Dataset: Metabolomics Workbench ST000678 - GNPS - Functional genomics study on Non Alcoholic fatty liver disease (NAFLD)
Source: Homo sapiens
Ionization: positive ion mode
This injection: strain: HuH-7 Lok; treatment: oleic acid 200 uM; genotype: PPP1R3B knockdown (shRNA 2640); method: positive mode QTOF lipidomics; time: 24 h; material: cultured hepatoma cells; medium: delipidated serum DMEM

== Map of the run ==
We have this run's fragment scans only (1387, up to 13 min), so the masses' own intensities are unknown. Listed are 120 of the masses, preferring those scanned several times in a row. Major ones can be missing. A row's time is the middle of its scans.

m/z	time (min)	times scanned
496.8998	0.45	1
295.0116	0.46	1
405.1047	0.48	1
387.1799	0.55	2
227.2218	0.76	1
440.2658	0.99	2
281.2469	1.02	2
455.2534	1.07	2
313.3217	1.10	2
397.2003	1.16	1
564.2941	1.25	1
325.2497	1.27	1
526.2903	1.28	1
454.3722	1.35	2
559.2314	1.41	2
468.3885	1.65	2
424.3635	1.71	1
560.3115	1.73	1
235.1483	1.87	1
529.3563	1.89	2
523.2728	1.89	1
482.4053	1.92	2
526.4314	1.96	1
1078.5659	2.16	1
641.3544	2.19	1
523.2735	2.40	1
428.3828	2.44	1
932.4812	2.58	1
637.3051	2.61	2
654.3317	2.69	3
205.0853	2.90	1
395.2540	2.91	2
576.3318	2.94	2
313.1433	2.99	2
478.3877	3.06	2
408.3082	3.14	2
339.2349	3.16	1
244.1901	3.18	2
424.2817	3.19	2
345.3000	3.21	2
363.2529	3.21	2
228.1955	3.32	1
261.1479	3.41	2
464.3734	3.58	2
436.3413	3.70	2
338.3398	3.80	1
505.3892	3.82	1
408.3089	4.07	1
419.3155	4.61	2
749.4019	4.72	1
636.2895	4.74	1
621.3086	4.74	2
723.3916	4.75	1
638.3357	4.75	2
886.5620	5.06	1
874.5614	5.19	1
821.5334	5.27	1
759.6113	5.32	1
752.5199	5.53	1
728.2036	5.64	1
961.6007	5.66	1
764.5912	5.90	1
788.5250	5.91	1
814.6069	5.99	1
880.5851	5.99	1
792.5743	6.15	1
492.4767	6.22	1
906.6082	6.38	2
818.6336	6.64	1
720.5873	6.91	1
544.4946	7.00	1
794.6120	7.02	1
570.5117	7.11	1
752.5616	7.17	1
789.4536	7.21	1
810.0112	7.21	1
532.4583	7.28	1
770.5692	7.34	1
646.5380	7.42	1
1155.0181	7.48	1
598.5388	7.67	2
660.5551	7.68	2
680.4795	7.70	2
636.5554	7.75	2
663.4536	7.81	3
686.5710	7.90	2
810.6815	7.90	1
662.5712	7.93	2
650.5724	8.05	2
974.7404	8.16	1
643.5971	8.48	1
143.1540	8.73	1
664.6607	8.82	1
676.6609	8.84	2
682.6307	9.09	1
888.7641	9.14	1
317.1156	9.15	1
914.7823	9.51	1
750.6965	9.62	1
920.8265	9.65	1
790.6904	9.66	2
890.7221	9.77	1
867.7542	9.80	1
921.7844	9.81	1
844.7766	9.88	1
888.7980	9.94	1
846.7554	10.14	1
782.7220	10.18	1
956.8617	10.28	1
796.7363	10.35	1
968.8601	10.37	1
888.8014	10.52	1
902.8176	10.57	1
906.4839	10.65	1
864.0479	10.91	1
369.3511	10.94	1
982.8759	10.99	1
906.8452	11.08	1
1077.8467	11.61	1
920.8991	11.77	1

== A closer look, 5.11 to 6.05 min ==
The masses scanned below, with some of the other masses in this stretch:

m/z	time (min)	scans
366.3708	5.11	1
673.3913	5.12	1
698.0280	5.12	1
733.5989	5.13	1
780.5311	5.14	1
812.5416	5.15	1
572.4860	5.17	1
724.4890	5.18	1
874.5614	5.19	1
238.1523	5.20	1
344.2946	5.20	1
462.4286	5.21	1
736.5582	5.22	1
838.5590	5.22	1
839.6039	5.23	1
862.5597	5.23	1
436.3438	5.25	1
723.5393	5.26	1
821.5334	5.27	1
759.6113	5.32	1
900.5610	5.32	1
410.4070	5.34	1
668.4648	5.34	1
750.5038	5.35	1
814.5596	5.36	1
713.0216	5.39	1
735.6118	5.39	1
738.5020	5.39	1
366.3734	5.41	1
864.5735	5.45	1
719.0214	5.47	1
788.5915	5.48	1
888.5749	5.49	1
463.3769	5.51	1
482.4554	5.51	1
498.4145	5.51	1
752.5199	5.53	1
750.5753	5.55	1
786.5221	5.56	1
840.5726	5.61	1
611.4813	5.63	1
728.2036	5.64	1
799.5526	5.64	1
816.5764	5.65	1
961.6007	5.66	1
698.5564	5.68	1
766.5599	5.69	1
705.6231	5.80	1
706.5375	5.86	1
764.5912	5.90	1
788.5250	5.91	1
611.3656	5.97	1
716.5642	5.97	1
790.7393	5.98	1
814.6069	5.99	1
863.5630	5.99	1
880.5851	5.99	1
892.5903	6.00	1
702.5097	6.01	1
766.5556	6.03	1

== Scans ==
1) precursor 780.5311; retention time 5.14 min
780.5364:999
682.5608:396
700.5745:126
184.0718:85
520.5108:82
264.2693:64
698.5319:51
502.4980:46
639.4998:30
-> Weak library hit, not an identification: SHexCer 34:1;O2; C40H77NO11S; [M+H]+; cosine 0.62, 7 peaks. Mass differences fit SO3 to 700.5745.

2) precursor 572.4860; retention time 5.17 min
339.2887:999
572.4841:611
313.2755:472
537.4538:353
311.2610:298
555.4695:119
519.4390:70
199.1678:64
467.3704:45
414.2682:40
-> Tentative composition C33H66NO6+. (p = 0.77). Likely class: Glycerolipids.
Peak assignments:
- 572.4841 = precursor
- 537.4538 = C33H61O5+ (H2O + NH3 lost)
- 519.4390 = C33H59O4+ (2 H2O + NH3 lost)
- 339.2887 = C21H39O3+
- 313.2755 = C22H35N+•
- 311.2610 = C22H33N+•

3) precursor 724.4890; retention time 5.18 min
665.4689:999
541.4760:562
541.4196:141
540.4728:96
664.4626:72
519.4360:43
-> Tentative composition C38H72NNaO8P+.

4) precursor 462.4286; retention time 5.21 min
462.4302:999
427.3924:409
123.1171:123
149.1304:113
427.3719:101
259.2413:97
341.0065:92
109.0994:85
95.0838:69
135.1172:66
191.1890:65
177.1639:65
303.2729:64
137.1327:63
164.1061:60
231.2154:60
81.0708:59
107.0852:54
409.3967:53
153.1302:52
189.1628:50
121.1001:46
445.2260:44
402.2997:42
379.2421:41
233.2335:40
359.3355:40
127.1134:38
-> Tentative composition C30H56NO2+. A better scan would help confirm this. (p = 0.79).
Peak assignments:
- 462.4302 = precursor
- 427.3924 = C30H51O+ (H2O + NH3 lost)
- 259.2413 = C19H31+
- 189.1628 = C14H21+
- 177.1639 = C13H21+
- 164.1061 = C10H14NO+
- 137.1327 = C10H17+
- 135.1172 = C10H15+
- 123.1171 = C9H15+
- 121.1001 = C9H13+
- 107.0852 = C8H11+

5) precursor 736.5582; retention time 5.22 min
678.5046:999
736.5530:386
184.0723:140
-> Tentative composition C44H71N7NaO+. A better scan would help confirm this. (p = 0.78).
Peak assignments:
- 736.5530 = precursor
- 678.5046 = C42H65N5NaO+ (C2H6N2 lost)

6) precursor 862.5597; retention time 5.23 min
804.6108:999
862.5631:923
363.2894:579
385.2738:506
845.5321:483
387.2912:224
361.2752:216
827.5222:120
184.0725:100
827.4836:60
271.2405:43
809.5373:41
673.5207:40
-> Tentative composition C48H81NO10P+. (p = 0.90).
Peak assignments:
- 862.5631 = precursor
- 845.5321 = C48H78O10P+ (NH3 lost)
- 827.5222 = C48H76O9P+ (H2O + NH3 lost)
- 385.2738 = C25H37O3+
- 363.2894 = C23H39O3+
- 271.2405 = C20H31+
- 184.0725 = C5H15NO4P+

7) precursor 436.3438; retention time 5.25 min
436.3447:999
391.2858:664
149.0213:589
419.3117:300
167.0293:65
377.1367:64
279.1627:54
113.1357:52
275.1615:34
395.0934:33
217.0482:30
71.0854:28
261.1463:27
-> Tentative composition C26H46NO4+. A better scan would help confirm this.

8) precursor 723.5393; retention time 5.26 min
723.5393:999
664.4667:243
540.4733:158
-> A weak lead: SM 34:2;O2, C39H77N2O6P, [M+Na]+. (p = 0.56).
Peak assignments:
- 723.5393 = precursor
- 664.4667 = C36H68NNaO6P+ (C3H9N lost)
- 540.4733 = C34H63NNaO2+

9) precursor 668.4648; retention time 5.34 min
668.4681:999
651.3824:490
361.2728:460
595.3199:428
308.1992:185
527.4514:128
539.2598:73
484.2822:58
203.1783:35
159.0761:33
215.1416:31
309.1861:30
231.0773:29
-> Ion formula C37H67NO7P+; adduct and structure open.

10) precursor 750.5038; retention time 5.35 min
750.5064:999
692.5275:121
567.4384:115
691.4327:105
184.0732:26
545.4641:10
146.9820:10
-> Ion formula C40H74NNaO8P+; adduct and structure open. (p = 0.98). Likely class: Glycerophospholipids.
Peak assignments:
- 750.5064 = precursor
- 691.4327 = C37H65NaO8P+ (C3H9N lost)
- 146.9820 = C2H5NaO4P+

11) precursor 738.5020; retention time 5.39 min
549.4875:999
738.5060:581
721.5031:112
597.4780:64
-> Tentative composition C39H74NNaO8P+.
Peak assignments:
- 738.5060 = precursor
- 721.5031 = C39H73NNaO7P+•

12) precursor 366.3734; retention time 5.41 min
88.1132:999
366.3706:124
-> Ion formula C24H48NO+; adduct and structure open. A better scan would help confirm this.

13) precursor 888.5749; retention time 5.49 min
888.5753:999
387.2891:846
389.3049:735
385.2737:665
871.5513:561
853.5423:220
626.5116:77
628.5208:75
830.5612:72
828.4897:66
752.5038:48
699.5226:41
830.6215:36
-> Tentative composition C50H83NO10P+.
Peak assignments:
- 888.5753 = precursor
- 871.5513 = C50H80O10P+ (NH3 lost)
- 752.5038 = C45H71NO6P+
- 389.3049 = C25H41O3+
- 387.2891 = C25H39O3+
- 385.2737 = C25H37O3+

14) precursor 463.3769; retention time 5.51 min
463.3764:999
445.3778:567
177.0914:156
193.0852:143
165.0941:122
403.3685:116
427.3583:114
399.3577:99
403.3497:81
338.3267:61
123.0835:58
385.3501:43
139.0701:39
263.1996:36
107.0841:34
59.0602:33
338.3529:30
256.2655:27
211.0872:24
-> Ion formula C29H51O4+; adduct and structure open. A better scan would help confirm this.

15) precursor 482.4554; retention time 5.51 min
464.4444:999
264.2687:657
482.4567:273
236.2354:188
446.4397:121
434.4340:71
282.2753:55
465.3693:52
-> A weak lead: Cer 30:1;O2, C30H59NO3, [M+H]+. A better scan would help confirm this. (p = 0.59).
Peak assignments:
- 482.4567 = precursor
- 464.4444 = C30H58NO2+ (H2O lost)
- 434.4340 = C29H56NO+ (CH4O2 lost)
- 264.2687 = C18H34N+

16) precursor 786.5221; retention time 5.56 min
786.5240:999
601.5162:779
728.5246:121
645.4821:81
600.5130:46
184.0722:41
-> A weak lead: PS 36:3, C42H76NO10P, [M+H]+. A better scan would help confirm this. (p = 0.54).
Peak assignments:
- 786.5240 = precursor
- 728.5246 = C40H75NO8P+ (C2H2O2 lost)
- 645.4821 = C36H70O7P+
- 601.5162 = C39H69O4+
- 600.5130 = C35H71NO4P+
- 184.0722 = C5H15NO4P+

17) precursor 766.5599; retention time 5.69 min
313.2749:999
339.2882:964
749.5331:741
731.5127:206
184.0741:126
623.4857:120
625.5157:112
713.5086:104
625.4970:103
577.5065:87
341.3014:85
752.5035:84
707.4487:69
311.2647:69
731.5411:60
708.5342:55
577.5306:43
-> Ion C40H81NO10P+, likely [M+NH4]+ of C40H77O10P; structure open. (p = 0.89).
Peak assignments:
- 749.5331 = C40H78O10P+ (NH3 lost)
- 713.5086 = C40H74O8P+ (2 H2O + NH3 lost)
- 625.5157 = C34H74O7P+
- 625.4970 = C37H70O5P+
- 623.4857 = C37H67O7+
- 577.5306 = C34H74O4P+
- 339.2882 = C21H39O3+
- 313.2749 = C19H37O3+
- 184.0741 = C5H15NO4P+

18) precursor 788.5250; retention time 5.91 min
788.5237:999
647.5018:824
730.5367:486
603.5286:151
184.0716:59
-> Tentative composition C45H75NO8P+. A better scan would help confirm this. (p = 0.78).
Peak assignments:
- 788.5237 = precursor
- 647.5018 = C43H67O4+

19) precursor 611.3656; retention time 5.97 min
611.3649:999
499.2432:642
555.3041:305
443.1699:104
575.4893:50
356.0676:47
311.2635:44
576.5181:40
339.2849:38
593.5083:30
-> Tentative composition C28H52N4NaO9+. A better scan would help confirm this.

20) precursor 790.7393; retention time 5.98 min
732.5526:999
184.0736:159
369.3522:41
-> Tentative composition C54H96NO2+. Much of the strong signal is not assigned to this ion.

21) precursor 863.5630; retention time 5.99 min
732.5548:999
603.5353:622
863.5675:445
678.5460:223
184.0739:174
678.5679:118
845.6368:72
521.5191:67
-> Ion C45H84O13P+, likely [M+H]+ of C45H83O13P; structure open. (p = 0.73).
Peak assignments:
- 863.5675 = precursor
- 732.5548 = C44H76O8+•
- 678.5679 = C42H79O4P+•
- 678.5460 = C41H74O7+•
- 603.5353 = C39H71O4+

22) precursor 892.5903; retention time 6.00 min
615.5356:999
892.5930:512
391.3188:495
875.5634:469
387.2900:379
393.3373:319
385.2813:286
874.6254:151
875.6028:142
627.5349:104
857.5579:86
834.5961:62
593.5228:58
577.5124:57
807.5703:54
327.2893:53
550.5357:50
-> Tentative composition C46H87NO13P+. (p = 0.66).
Peak assignments:
- 892.5930 = precursor
- 875.5634 = C46H84O13P+ (NH3 lost)
- 857.5579 = C46H82O12P+ (H2O + NH3 lost)
- 807.5703 = C43H84O11P+ (C3H3NO2 lost)
- 627.5349 = C41H71O4+
- 615.5356 = C40H71O4+
- 593.5228 = C34H74O5P+
- 550.5357 = C39H68N+
- 393.3373 = C25H45O3+
- 391.3188 = C25H43O3+
- 387.2900 = C25H39O3+
- 327.2893 = C20H39O3+

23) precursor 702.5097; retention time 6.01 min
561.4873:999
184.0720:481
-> Tentative composition C38H73NO8P+. (p = 0.87).
Peak assignments:
- 561.4873 = C36H65O4+
- 184.0720 = C5H15NO4P+

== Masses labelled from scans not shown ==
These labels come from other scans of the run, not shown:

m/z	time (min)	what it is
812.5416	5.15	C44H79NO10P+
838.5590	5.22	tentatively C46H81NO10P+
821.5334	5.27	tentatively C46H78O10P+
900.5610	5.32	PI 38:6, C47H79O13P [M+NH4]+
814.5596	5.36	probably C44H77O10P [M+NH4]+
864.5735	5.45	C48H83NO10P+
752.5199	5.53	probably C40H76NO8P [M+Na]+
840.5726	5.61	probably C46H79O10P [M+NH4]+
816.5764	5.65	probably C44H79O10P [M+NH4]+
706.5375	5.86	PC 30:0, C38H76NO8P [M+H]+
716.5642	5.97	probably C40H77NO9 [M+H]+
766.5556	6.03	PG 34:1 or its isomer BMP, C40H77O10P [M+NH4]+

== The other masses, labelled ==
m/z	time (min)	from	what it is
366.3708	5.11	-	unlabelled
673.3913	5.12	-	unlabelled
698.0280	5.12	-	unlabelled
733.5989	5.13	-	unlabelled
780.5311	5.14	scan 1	unlabelled
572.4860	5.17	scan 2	tentatively C33H66NO6+
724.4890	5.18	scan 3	tentatively C38H72NNaO8P+
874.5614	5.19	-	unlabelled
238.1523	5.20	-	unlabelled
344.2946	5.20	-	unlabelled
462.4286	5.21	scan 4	tentatively C30H56NO2+
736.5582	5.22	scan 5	tentatively C44H71N7NaO+
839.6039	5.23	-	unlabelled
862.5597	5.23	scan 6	tentatively C48H81NO10P+
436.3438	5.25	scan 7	tentatively C26H46NO4+
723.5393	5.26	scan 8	tentatively SM 34:2;O2, C39H77N2O6P [M+Na]+
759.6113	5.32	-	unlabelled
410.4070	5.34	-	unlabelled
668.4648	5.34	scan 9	probably C37H67NO7P+
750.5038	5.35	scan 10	C40H74NNaO8P+
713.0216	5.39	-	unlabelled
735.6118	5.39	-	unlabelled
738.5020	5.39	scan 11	tentatively C39H74NNaO8P+
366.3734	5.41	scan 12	probably C24H48NO+
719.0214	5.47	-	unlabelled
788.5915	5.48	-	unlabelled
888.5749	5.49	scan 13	tentatively C50H83NO10P+
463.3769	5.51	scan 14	probably C29H51O4+
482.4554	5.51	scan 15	tentatively Cer 30:1;O2, C30H59NO3 [M+H]+
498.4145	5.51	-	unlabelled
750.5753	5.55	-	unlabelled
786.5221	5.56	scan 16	tentatively PS 36:3, C42H76NO10P [M+H]+
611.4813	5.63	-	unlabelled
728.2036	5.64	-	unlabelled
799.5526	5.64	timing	probably [M+H]+ of the molecule that gives 816.5764 (C44H79O10P)
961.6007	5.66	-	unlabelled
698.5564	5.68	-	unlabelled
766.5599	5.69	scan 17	probably C40H77O10P [M+NH4]+
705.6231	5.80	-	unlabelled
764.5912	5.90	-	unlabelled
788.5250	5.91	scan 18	tentatively C45H75NO8P+
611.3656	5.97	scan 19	tentatively C28H52N4NaO9+
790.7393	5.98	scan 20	tentatively C54H96NO2+ (the spectrum may be mixed)
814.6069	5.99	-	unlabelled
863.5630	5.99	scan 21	probably C45H83O13P [M+H]+
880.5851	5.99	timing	probably [M+NH4]+ of the molecule that gives 863.5630 (C45H83O13P)
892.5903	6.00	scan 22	tentatively C46H87NO13P+
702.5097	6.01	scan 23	tentatively C38H73NO8P+

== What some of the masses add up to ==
- At 5.65 min, 2 masses probably come from one molecule, C44H79O10P: 816.5764 [M+NH4]+ and 799.5526 [M+H]+.
- At 5.99 min, 2 masses probably come from one molecule, C45H83O13P: 863.5630 [M+H]+ and 880.5851 [M+NH4]+.